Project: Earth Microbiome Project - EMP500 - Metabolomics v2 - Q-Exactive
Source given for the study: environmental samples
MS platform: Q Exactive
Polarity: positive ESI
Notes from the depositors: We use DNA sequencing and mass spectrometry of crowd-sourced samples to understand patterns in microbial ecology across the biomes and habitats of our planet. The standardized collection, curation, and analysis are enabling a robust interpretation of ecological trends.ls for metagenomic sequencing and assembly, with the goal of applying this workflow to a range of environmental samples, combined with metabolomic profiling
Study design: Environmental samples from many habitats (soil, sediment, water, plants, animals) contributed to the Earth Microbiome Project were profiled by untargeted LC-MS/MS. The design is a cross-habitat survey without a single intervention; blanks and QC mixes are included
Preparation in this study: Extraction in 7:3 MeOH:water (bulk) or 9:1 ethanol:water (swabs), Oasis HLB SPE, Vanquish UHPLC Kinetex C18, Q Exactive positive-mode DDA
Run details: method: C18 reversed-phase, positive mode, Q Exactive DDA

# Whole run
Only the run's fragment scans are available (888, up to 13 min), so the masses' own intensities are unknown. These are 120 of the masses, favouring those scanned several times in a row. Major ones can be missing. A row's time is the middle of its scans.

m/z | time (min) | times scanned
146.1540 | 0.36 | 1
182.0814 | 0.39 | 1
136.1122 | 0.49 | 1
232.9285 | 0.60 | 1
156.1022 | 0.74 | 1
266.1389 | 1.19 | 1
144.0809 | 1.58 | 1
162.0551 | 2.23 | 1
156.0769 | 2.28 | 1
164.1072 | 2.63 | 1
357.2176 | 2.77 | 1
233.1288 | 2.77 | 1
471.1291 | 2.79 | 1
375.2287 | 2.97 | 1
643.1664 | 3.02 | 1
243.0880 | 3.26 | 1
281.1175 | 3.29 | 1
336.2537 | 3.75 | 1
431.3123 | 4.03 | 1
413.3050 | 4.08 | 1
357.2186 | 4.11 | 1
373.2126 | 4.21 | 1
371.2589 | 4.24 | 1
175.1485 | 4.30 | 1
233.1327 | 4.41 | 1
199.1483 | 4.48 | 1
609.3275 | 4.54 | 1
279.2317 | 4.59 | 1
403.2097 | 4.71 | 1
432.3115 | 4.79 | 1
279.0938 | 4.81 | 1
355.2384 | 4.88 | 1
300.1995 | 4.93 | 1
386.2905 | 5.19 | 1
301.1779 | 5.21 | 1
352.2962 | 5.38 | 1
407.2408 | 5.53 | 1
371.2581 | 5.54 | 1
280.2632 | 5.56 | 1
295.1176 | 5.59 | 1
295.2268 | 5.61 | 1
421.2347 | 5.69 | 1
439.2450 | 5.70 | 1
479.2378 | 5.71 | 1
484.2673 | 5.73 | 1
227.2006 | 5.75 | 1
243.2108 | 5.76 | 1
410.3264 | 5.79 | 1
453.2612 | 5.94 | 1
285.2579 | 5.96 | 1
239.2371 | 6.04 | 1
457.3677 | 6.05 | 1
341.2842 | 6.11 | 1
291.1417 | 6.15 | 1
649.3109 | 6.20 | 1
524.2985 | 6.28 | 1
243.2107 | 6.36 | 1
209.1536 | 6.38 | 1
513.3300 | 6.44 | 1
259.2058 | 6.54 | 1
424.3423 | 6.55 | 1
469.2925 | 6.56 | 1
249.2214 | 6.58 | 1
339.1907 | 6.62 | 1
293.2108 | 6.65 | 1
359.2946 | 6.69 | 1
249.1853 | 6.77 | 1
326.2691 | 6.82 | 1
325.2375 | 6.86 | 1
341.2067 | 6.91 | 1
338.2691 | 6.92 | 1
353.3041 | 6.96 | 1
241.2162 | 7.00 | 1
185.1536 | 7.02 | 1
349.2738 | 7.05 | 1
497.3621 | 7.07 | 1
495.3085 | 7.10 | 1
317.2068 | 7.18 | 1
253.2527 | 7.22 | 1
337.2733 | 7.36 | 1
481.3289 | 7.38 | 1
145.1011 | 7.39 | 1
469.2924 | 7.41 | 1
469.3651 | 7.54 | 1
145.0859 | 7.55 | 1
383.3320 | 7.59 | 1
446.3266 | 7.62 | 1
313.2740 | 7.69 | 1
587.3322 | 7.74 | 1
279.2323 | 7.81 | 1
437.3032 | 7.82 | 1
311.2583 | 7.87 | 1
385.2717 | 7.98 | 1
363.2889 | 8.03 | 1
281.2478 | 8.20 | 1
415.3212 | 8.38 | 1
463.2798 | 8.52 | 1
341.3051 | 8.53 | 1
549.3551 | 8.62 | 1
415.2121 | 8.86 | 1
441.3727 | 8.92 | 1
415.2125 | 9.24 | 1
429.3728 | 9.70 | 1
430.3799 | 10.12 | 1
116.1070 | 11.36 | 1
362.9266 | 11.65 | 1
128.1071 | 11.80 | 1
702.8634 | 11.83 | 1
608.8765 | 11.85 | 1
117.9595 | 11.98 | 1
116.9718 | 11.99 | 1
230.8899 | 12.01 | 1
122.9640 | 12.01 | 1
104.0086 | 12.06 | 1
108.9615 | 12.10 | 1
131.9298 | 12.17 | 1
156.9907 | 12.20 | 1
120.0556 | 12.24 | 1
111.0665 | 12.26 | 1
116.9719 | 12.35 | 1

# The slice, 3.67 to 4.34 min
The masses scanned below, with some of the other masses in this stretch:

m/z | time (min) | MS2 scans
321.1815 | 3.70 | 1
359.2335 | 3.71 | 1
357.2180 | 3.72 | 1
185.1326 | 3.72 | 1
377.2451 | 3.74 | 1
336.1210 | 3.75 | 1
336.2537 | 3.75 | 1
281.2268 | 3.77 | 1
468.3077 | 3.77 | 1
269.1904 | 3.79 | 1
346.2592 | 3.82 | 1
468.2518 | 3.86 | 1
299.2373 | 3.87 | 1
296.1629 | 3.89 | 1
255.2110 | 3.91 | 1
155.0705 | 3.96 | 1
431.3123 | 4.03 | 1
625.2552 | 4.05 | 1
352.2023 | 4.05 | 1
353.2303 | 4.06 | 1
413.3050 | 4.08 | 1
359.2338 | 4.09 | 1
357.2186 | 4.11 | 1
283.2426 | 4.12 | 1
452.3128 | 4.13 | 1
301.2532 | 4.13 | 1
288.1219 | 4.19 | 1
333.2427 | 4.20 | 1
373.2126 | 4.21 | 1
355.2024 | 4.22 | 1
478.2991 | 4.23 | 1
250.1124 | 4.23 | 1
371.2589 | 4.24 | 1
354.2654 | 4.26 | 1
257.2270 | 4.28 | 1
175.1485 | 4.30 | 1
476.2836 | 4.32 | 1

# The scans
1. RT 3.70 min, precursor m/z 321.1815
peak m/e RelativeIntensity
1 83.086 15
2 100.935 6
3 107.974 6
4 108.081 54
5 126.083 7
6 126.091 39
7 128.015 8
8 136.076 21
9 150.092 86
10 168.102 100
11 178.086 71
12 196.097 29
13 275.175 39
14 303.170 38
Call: Ion C17H25N2O4+, likely [M+H]+ of C17H24N2O4; structure open.
Peaks: 303.170 = C17H23N2O3+ (loss of H2O); 275.175 = C16H23N2O2+ (loss of CH2O2); 196.097 = C10H14NO3+; 178.086 = C10H12NO2+; 168.102 = C9H14NO2+; 150.092 = C9H12NO+; 136.076 = C8H10NO+; 126.091 = C7H12NO+; 108.081 = C7H10N+; 83.086 = C6H11+

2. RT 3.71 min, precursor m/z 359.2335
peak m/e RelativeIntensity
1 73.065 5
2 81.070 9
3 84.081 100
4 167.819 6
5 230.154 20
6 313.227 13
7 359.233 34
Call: The ion is C21H31N2O3+.
Peaks: 359.233 = precursor; 313.227 = C20H29N2O+ (loss of CH2O2); 230.154 = C15H20NO+; 84.081 = C5H10N+; 81.070 = C6H9+; 73.065 = C4H9O+

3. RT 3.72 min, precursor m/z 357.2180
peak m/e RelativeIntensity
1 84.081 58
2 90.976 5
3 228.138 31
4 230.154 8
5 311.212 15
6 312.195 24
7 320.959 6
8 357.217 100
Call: The ion is C21H29N2O3+.
Peaks: 357.217 = precursor; 312.195 = C20H26NO2+ (loss of CH3NO); 311.212 = C20H27N2O+ (loss of CH2O2); 230.154 = C15H20NO+; 228.138 = C15H18NO+; 84.081 = C5H10N+

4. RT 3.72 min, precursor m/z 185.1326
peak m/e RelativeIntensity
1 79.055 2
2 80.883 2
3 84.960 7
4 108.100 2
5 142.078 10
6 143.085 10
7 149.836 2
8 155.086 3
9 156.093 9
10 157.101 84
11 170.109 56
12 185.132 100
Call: The ion is C14H17+.
Peaks: 185.132 = precursor; 170.109 = C13H14+•; 157.101 = C12H13+ (loss of C2H4); 156.093 = C12H12+•; 143.085 = C11H11+ (loss of C3H6); 142.078 = C11H10+•

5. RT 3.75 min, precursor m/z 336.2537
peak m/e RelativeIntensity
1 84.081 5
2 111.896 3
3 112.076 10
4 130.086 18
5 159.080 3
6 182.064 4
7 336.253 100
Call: The ion is C20H34NO3+.
Peaks: 336.253 = precursor; 159.080 = C11H11O+; 130.086 = C6H12NO2+; 112.076 = C6H10NO+; 84.081 = C5H10N+
Chance of each structure for C20H33NO3 [M+H]+: CC(C)C(OC(=O)N1CCCCC1)OC1C2CC3CC(C2)CC1C3, p=0.10; CC(C)(C)C1CCC(OC(=O)C2CCN(C(=O)C3CC3)CC2)CC1, p=0.06; CC(C)(C)C1CCC(OC(=O)C2CCCN(C(=O)C3CC3)C2)CC1, p=0.04; none of these, p=0.80

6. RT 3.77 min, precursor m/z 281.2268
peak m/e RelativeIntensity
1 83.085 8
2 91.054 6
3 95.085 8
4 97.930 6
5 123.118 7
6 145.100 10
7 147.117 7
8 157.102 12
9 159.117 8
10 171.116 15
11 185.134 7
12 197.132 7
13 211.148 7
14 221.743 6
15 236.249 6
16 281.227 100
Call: The ion is C21H29+.
Peaks: 281.227 = precursor; 211.148 = C16H19+ (loss of C5H10); 185.134 = C14H17+ (loss of C7H12); 171.116 = C13H15+; 159.117 = C12H15+; 157.102 = C12H13+; 147.117 = C11H15+; 145.100 = C11H13+; 123.118 = C9H15+; 95.085 = C7H11+; 91.054 = C7H7+; 83.085 = C6H11+
Chance of each structure for C21H32O2 [M+H-2H2O]+: pregnenolone, CC(=O)C1CCC2C3CC=C4CC(O)CCC4(C)C3CCC12C, p=0.35; CCC1CCC2C3=CC=C4CC(O)CC(O)C4(C)C3CCC12C, p=0.15; pregn-20-yne-3,17-diol, (3alpha,5beta,17alpha)-, C#CC1(O)CCC2C3CCC4CC(O)CCC4(C)C3CCC21C, p=0.04; CCC1CC2C3CC=C4CC(O)CCC4(C)C3CCC2(C)C1=O, p=0.03; none of these, p=0.43

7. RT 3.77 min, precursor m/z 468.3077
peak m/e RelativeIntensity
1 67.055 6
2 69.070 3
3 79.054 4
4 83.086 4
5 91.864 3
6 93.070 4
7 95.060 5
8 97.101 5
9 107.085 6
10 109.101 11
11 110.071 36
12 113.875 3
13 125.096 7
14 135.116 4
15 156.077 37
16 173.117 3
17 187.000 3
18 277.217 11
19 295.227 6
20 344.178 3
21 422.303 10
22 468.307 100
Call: Ion C24H42N3O6+, likely [M+H]+ of C24H41N3O6; structure open.
Peaks: 468.307 = precursor; 295.227 = C18H31O3+; 277.217 = C18H29O2+; 173.117 = C9H17O3+; 156.077 = C6H10N3O2+; 135.116 = C10H15+; 125.096 = C8H13O+; 110.071 = C5H8N3+; 109.101 = C8H13+; 107.085 = C8H11+; 97.101 = C7H13+; 95.060 = C5H7N2+; 93.070 = C7H9+; 83.086 = C6H11+; 79.054 = C6H7+; 69.070 = C5H9+; 67.055 = C5H7+

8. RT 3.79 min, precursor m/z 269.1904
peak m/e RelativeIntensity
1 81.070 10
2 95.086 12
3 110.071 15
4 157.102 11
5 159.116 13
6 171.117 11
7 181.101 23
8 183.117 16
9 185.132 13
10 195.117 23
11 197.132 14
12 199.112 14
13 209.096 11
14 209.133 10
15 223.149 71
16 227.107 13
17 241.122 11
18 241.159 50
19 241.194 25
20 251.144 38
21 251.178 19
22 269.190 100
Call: The ion is C19H25O+.
Peaks: 269.190 = precursor; 241.194 = C18H25+ (loss of CO); 241.159 = C17H21O+ (loss of C2H4); 223.149 = C17H19+ (loss of C2H6O); 209.133 = C16H17+ (loss of C3H8O); 199.112 = C14H15O+ (loss of C5H10); 197.132 = C15H17+ (loss of C4H8O); 195.117 = C15H15+ (loss of C4H10O); 185.132 = C14H17+ (loss of C5H8O); 183.117 = C14H15+ (loss of C5H10O); 181.101 = C14H13+ (loss of C5H12O); 171.117 = C13H15+ (loss of C6H10O); 159.116 = C12H15+; 157.102 = C12H13+; 95.086 = C7H11+; 81.070 = C6H9+

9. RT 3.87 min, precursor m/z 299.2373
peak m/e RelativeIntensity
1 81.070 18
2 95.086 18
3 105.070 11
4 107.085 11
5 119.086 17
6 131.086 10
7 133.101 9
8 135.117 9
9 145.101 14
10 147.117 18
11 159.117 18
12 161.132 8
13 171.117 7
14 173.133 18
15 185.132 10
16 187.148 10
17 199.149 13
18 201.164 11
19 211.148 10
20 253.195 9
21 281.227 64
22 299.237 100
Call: The ion is C21H31O+.
Peaks: 299.237 = precursor; 281.227 = C21H29+ (loss of H2O); 253.195 = C19H25+ (loss of C2H6O); 211.148 = C16H19+ (loss of C5H12O); 201.164 = C15H21+ (loss of C6H10O); 199.149 = C15H19+; 187.148 = C14H19+; 185.132 = C14H17+; 173.133 = C13H17+; 171.117 = C13H15+; 161.132 = C12H17+; 159.117 = C12H15+; 147.117 = C11H15+; 145.101 = C11H13+; 135.117 = C10H15+; 133.101 = C10H13+; 131.086 = C10H11+; 119.086 = C9H11+; 107.085 = C8H11+; 105.070 = C8H9+; 95.086 = C7H11+; 81.070 = C6H9+
Chance of each structure for C21H32O2 [M+H-H2O]+: 5beta-pregnan-3,20-dione, CC(=O)C1CCC2C3CCC4CC(=O)CCC4(C)C3CCC12C, p=0.22; CC(=O)C1CCC2C3CC=C4CCCCC4(C)C3C(O)CC12C, p=0.07; CC(=O)C1CCC2C3CCC4CC=CCC4(C)C3CC(O)C12C (in silico), p=0.03; none of these, p=0.68

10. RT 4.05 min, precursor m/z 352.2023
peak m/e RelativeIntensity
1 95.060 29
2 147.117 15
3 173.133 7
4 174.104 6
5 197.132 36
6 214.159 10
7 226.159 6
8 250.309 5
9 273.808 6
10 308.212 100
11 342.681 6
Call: Ion C21H26N3O2+, likely [M+H]+ of C21H25N3O2; structure open.
Peaks: 308.212 = C20H26N3+ (loss of CO2); 226.159 = C16H20N+; 214.159 = C15H20N+; 197.132 = C15H17+; 174.104 = C10H12N3+; 173.133 = C13H17+; 147.117 = C11H15+; 95.060 = C5H7N2+

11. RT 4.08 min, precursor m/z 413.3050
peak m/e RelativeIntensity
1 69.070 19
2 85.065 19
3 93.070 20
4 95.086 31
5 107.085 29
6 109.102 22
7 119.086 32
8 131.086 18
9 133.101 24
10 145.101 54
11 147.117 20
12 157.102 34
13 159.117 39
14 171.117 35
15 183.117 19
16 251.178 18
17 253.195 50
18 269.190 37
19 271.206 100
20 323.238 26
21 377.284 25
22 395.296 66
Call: The ion is C27H41O3+. Likely class: Steroids and steroid derivatives.
Peaks: 395.296 = C27H39O2+ (loss of H2O); 377.284 = C27H37O+ (loss of 2 H2O); 323.238 = C23H31O+ (loss of C4H10O2); 271.206 = C19H27O+; 269.190 = C19H25O+; 253.195 = C19H25+; 183.117 = C14H15+; 171.117 = C13H15+; 159.117 = C12H15+; 157.102 = C12H13+; 147.117 = C11H15+; 145.101 = C11H13+; 133.101 = C10H13+; 131.086 = C10H11+; 119.086 = C9H11+; 109.102 = C8H13+; 107.085 = C8H11+; 95.086 = C7H11+; 93.070 = C7H9+; 85.065 = C5H9O+; 69.070 = C5H9+

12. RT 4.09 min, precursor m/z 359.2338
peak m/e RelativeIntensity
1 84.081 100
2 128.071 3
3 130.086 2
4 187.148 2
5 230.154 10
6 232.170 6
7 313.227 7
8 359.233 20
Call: The ion is C21H31N2O3+.
Peaks: 359.233 = precursor; 313.227 = C20H29N2O+ (loss of CH2O2); 232.170 = C15H22NO+; 230.154 = C15H20NO+; 84.081 = C5H10N+

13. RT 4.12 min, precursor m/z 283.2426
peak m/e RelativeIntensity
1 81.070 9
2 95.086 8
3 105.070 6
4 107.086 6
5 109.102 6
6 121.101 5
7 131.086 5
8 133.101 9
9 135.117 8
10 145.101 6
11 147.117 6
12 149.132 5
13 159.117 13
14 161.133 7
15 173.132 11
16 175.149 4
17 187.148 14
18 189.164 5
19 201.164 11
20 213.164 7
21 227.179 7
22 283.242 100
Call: The ion is C21H31+.
Peaks: 283.242 = precursor; 227.179 = C17H23+ (loss of C4H8); 213.164 = C16H21+ (loss of C5H10); 201.164 = C15H21+ (loss of C6H10); 189.164 = C14H21+ (loss of C7H10); 187.148 = C14H19+ (loss of C7H12); 175.149 = C13H19+; 173.132 = C13H17+; 161.133 = C12H17+; 159.117 = C12H15+; 149.132 = C11H17+; 147.117 = C11H15+; 145.101 = C11H13+; 135.117 = C10H15+; 133.101 = C10H13+; 131.086 = C10H11+; 121.101 = C9H13+; 109.102 = C8H13+; 107.086 = C8H11+; 105.070 = C8H9+; 95.086 = C7H11+; 81.070 = C6H9+
Chance of each structure for C21H34O2 [M+H-2H2O]+: C=CC1CCC2C3C(O)CC4CC(O)CCC4(C)C3CCC12C, p=0.16; C=CC1CCC2C3CCC4CC(O)CCC4(C)C3CC(O)C12C, p=0.09; none of these, p=0.75

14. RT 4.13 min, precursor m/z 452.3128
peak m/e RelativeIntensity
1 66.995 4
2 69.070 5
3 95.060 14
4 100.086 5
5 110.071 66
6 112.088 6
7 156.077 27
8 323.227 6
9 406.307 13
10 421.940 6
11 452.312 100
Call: Ion C24H42N3O5+, likely [M+H]+ of C24H41N3O5; structure open.
Peaks: 452.312 = precursor; 406.307 = C23H40N3O3+ (loss of CH2O2); 156.077 = C6H10N3O2+; 112.088 = C5H10N3+; 110.071 = C5H8N3+; 95.060 = C5H7N2+; 69.070 = C5H9+
Chance of each structure for C24H41N3O5 [M+H]+: O=C(O)CCCCCCCCCCCCCCCCC(=O)NC(Cc1cnc[nH]1)C(=O)O (in silico), p=0.12; O=C(CCCCCCCC1OC1CCCCCCCCO)NC(Cc1cnc[nH]1)C(=O)O (in silico), p=0.04; none of these, p=0.84

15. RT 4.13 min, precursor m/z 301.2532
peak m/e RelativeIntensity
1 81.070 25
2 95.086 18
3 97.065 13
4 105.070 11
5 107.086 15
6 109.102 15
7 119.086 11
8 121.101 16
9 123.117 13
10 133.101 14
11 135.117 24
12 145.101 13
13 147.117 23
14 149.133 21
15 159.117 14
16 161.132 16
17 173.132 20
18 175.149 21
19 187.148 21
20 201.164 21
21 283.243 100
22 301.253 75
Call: The ion is C21H33O+.
Peaks: 301.253 = precursor; 283.243 = C21H31+ (loss of H2O); 201.164 = C15H21+; 187.148 = C14H19+; 175.149 = C13H19+; 173.132 = C13H17+; 161.132 = C12H17+; 159.117 = C12H15+; 149.133 = C11H17+; 147.117 = C11H15+; 145.101 = C11H13+; 135.117 = C10H15+; 133.101 = C10H13+; 123.117 = C9H15+; 121.101 = C9H13+; 119.086 = C9H11+; 109.102 = C8H13+; 107.086 = C8H11+; 105.070 = C8H9+; 97.065 = C6H9O+; 95.086 = C7H11+; 81.070 = C6H9+

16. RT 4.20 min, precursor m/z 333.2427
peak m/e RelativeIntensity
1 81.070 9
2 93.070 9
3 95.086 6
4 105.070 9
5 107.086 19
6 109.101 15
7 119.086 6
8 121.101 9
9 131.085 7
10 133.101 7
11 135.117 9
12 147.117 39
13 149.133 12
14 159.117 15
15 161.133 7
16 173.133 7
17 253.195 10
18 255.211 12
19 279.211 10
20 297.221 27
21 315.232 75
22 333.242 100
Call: Ion C21H33O3+, likely [M+H]+ of C21H32O3; structure open.
Peaks: 333.242 = precursor; 315.232 = C21H31O2+ (loss of H2O); 297.221 = C21H29O+ (loss of 2 H2O); 279.211 = C21H27+ (loss of 3 H2O); 255.211 = C19H27+ (loss of C2H6O3); 253.195 = C19H25+; 173.133 = C13H17+; 161.133 = C12H17+; 159.117 = C12H15+; 149.133 = C11H17+; 147.117 = C11H15+; 135.117 = C10H15+; 133.101 = C10H13+; 131.085 = C10H11+; 121.101 = C9H13+; 119.086 = C9H11+; 109.101 = C8H13+; 107.086 = C8H11+; 105.070 = C8H9+; 95.086 = C7H11+; 93.070 = C7H9+; 81.070 = C6H9+
Chance of each structure for C21H32O3 [M+H]+: Alfaxalone, CC(=O)C1CCC2C3CCC4CC(O)CCC4(C)C3C(=O)CC12C, p=0.24; CC(=O)C1CCC2C3CCC4CCC(O)CC4(C)C3C(=O)CC12C, p=0.06; CC(=O)C1CCC2C3CCC4CCCC(O)C4(C)C3C(=O)CC12C, p=0.05; CC(=O)C1CCC2C3CCC4CC(O)C(=O)CC4(C)C3CCC12C, p=0.05; CC(=O)C1CCC2(C)C(CCC3C4CCC(=O)OC4(C)CCC32)C1 (in silico), p=0.03; none of these, p=0.57

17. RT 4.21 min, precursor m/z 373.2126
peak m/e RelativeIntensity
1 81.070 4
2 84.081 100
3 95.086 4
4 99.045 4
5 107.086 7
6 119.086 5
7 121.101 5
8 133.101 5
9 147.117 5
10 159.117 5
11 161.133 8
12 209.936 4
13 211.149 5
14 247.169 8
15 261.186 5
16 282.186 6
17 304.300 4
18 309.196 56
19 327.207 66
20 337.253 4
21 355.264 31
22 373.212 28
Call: Tentative composition C21H29N2O4+. Another ion of the same compound would help confirm this.
Peaks: 373.212 = precursor; 327.207 = C20H27N2O2+ (loss of CH2O2); 309.196 = C20H25N2O+ (loss of CH2O2 + H2O); 282.186 = C19H24NO+ (loss of C2H5NO3); 261.186 = C17H25O2+; 247.169 = C16H23O2+; 211.149 = C16H19+; 161.133 = C12H17+; 159.117 = C12H15+; 147.117 = C11H15+; 133.101 = C10H13+; 121.101 = C9H13+; 119.086 = C9H11+; 107.086 = C8H11+; 99.045 = C5H7O2+; 84.081 = C5H10N+; 81.070 = C6H9+

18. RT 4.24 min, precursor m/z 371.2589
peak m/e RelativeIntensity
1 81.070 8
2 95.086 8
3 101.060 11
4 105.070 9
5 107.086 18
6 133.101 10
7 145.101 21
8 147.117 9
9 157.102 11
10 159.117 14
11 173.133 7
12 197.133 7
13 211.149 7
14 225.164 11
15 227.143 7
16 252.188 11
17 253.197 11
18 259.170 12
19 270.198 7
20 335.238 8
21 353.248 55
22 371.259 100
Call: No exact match. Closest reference: cholic acid, CC(CCC(=O)O)C1CCC2C3C(O)CC4CC(O)CCC4(C)C3CC(O)C12C ([M+H-2H2O]+ 373.2737), shifted by -2.0157 (-H2). Ion formula C24H35O3+. The formula is firmer than the structure.
Peaks: 371.259 = precursor; 353.248 = C24H33O2+ (loss of H2O); 335.238 = C24H31O+ (loss of 2 H2O); 259.170 = C17H23O2+; 252.188 = C19H24+•; 227.143 = C16H19O+; 225.164 = C17H21+; 211.149 = C16H19+; 197.133 = C15H17+; 173.133 = C13H17+; 159.117 = C12H15+; 157.102 = C12H13+; 147.117 = C11H15+; 145.101 = C11H13+; 133.101 = C10H13+; 107.086 = C8H11+; 105.070 = C8H9+; 101.060 = C5H9O2+; 95.086 = C7H11+; 81.070 = C6H9+

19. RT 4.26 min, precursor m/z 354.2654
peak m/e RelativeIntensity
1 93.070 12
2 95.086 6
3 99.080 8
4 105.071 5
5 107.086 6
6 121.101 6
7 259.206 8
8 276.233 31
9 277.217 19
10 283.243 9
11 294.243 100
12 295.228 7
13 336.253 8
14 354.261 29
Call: The ion is C20H36NO4+.
Peaks: 354.261 = precursor; 336.253 = C20H34NO3+ (loss of H2O); 295.228 = C18H31O3+ (loss of C2H5NO); 294.243 = C18H32NO2+ (loss of C2H4O2); 277.217 = C18H29O2+ (loss of C2H7NO2); 276.233 = C18H30NO+ (loss of C2H6O3); 259.206 = C18H27O+; 121.101 = C9H13+; 107.086 = C8H11+; 105.071 = C8H9+; 99.080 = C6H11O+; 95.086 = C7H11+; 93.070 = C7H9+

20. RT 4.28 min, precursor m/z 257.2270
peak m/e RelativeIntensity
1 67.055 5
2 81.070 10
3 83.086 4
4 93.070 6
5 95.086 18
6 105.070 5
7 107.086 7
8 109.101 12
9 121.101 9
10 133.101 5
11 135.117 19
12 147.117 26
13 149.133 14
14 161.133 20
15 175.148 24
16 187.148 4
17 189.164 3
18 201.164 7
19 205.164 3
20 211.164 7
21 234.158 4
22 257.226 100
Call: The ion is C19H29+.
Peaks: 257.226 = precursor; 201.164 = C15H21+ (loss of C4H8); 189.164 = C14H21+ (loss of C5H8); 187.148 = C14H19+ (loss of C5H10); 175.148 = C13H19+ (loss of C6H10); 161.133 = C12H17+ (loss of C7H12); 149.133 = C11H17+; 147.117 = C11H15+; 135.117 = C10H15+; 133.101 = C10H13+; 121.101 = C9H13+; 109.101 = C8H13+; 107.086 = C8H11+; 105.070 = C8H9+; 95.086 = C7H11+; 93.070 = C7H9+; 83.086 = C6H11+; 81.070 = C6H9+; 67.055 = C5H7+
Chance of each structure: Androstane-3,17-diol, CC12CCC3C(CCC4CC(O)CCC43C)C1CCC2O as [M+H-2H2O]+, p=0.12; CC12CCCC1C1CC=C3CC(O)CCC3(C)C1CC2 as [M+H-H2O]+, p=0.09; CC12CCCC=C1CCC1C2CCC2(C)C(O)CCC12 as [M+H-H2O]+, p=0.09; none of these, p=0.70

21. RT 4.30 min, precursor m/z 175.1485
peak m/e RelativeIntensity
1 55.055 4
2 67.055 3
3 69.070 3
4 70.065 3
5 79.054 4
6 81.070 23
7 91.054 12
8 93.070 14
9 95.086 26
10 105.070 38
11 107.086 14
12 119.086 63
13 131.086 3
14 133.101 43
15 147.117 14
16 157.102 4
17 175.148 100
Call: The ion is C13H19+.
Peaks: 175.148 = precursor; 147.117 = C11H15+ (loss of C2H4); 133.101 = C10H13+ (loss of C3H6); 131.086 = C10H11+ (loss of C3H8); 119.086 = C9H11+ (loss of C4H8); 107.086 = C8H11+ (loss of C5H8); 105.070 = C8H9+ (loss of C5H10); 95.086 = C7H11+ (loss of C6H8); 93.070 = C7H9+ (loss of C6H10); 91.054 = C7H7+ (loss of C6H12); 81.070 = C6H9+ (loss of C7H10); 79.054 = C6H7+ (loss of C7H12); 69.070 = C5H9+; 67.055 = C5H7+; 55.055 = C4H7+

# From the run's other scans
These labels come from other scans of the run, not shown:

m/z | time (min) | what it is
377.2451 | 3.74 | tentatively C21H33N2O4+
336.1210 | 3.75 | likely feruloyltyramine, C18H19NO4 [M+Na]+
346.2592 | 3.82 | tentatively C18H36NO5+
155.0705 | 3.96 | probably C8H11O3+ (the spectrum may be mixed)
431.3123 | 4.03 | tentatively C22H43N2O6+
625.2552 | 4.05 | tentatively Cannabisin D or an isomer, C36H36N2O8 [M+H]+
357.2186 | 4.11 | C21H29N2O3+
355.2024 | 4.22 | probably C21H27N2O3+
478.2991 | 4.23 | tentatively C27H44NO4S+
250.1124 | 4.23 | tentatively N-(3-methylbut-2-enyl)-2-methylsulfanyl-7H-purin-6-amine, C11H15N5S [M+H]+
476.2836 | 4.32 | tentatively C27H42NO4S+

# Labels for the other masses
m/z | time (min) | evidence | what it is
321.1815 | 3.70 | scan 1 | probably C17H24N2O4 [M+H]+
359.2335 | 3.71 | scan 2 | C21H31N2O3+
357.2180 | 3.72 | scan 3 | C21H29N2O3+
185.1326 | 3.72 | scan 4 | C14H17+
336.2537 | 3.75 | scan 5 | C20H34NO3+
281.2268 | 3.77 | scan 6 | C21H29+
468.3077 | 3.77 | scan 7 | probably C24H41N3O6 [M+H]+
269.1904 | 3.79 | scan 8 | C19H25O+
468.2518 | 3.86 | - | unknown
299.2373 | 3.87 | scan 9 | C21H31O+
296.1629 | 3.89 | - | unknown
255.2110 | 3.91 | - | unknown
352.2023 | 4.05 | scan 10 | probably C21H25N3O2 [M+H]+
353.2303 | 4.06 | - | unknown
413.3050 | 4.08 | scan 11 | C27H41O3+
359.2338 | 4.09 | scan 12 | C21H31N2O3+
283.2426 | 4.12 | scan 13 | C21H31+
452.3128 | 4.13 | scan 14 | probably C24H41N3O5 [M+H]+
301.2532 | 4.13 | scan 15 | C21H33O+
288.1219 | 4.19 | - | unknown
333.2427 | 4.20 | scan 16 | probably C21H32O3 [M+H]+
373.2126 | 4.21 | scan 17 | tentatively C21H29N2O4+
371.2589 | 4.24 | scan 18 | C24H35O3+
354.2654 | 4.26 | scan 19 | C20H36NO4+
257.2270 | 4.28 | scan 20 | C19H29+
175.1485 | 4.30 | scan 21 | C13H19+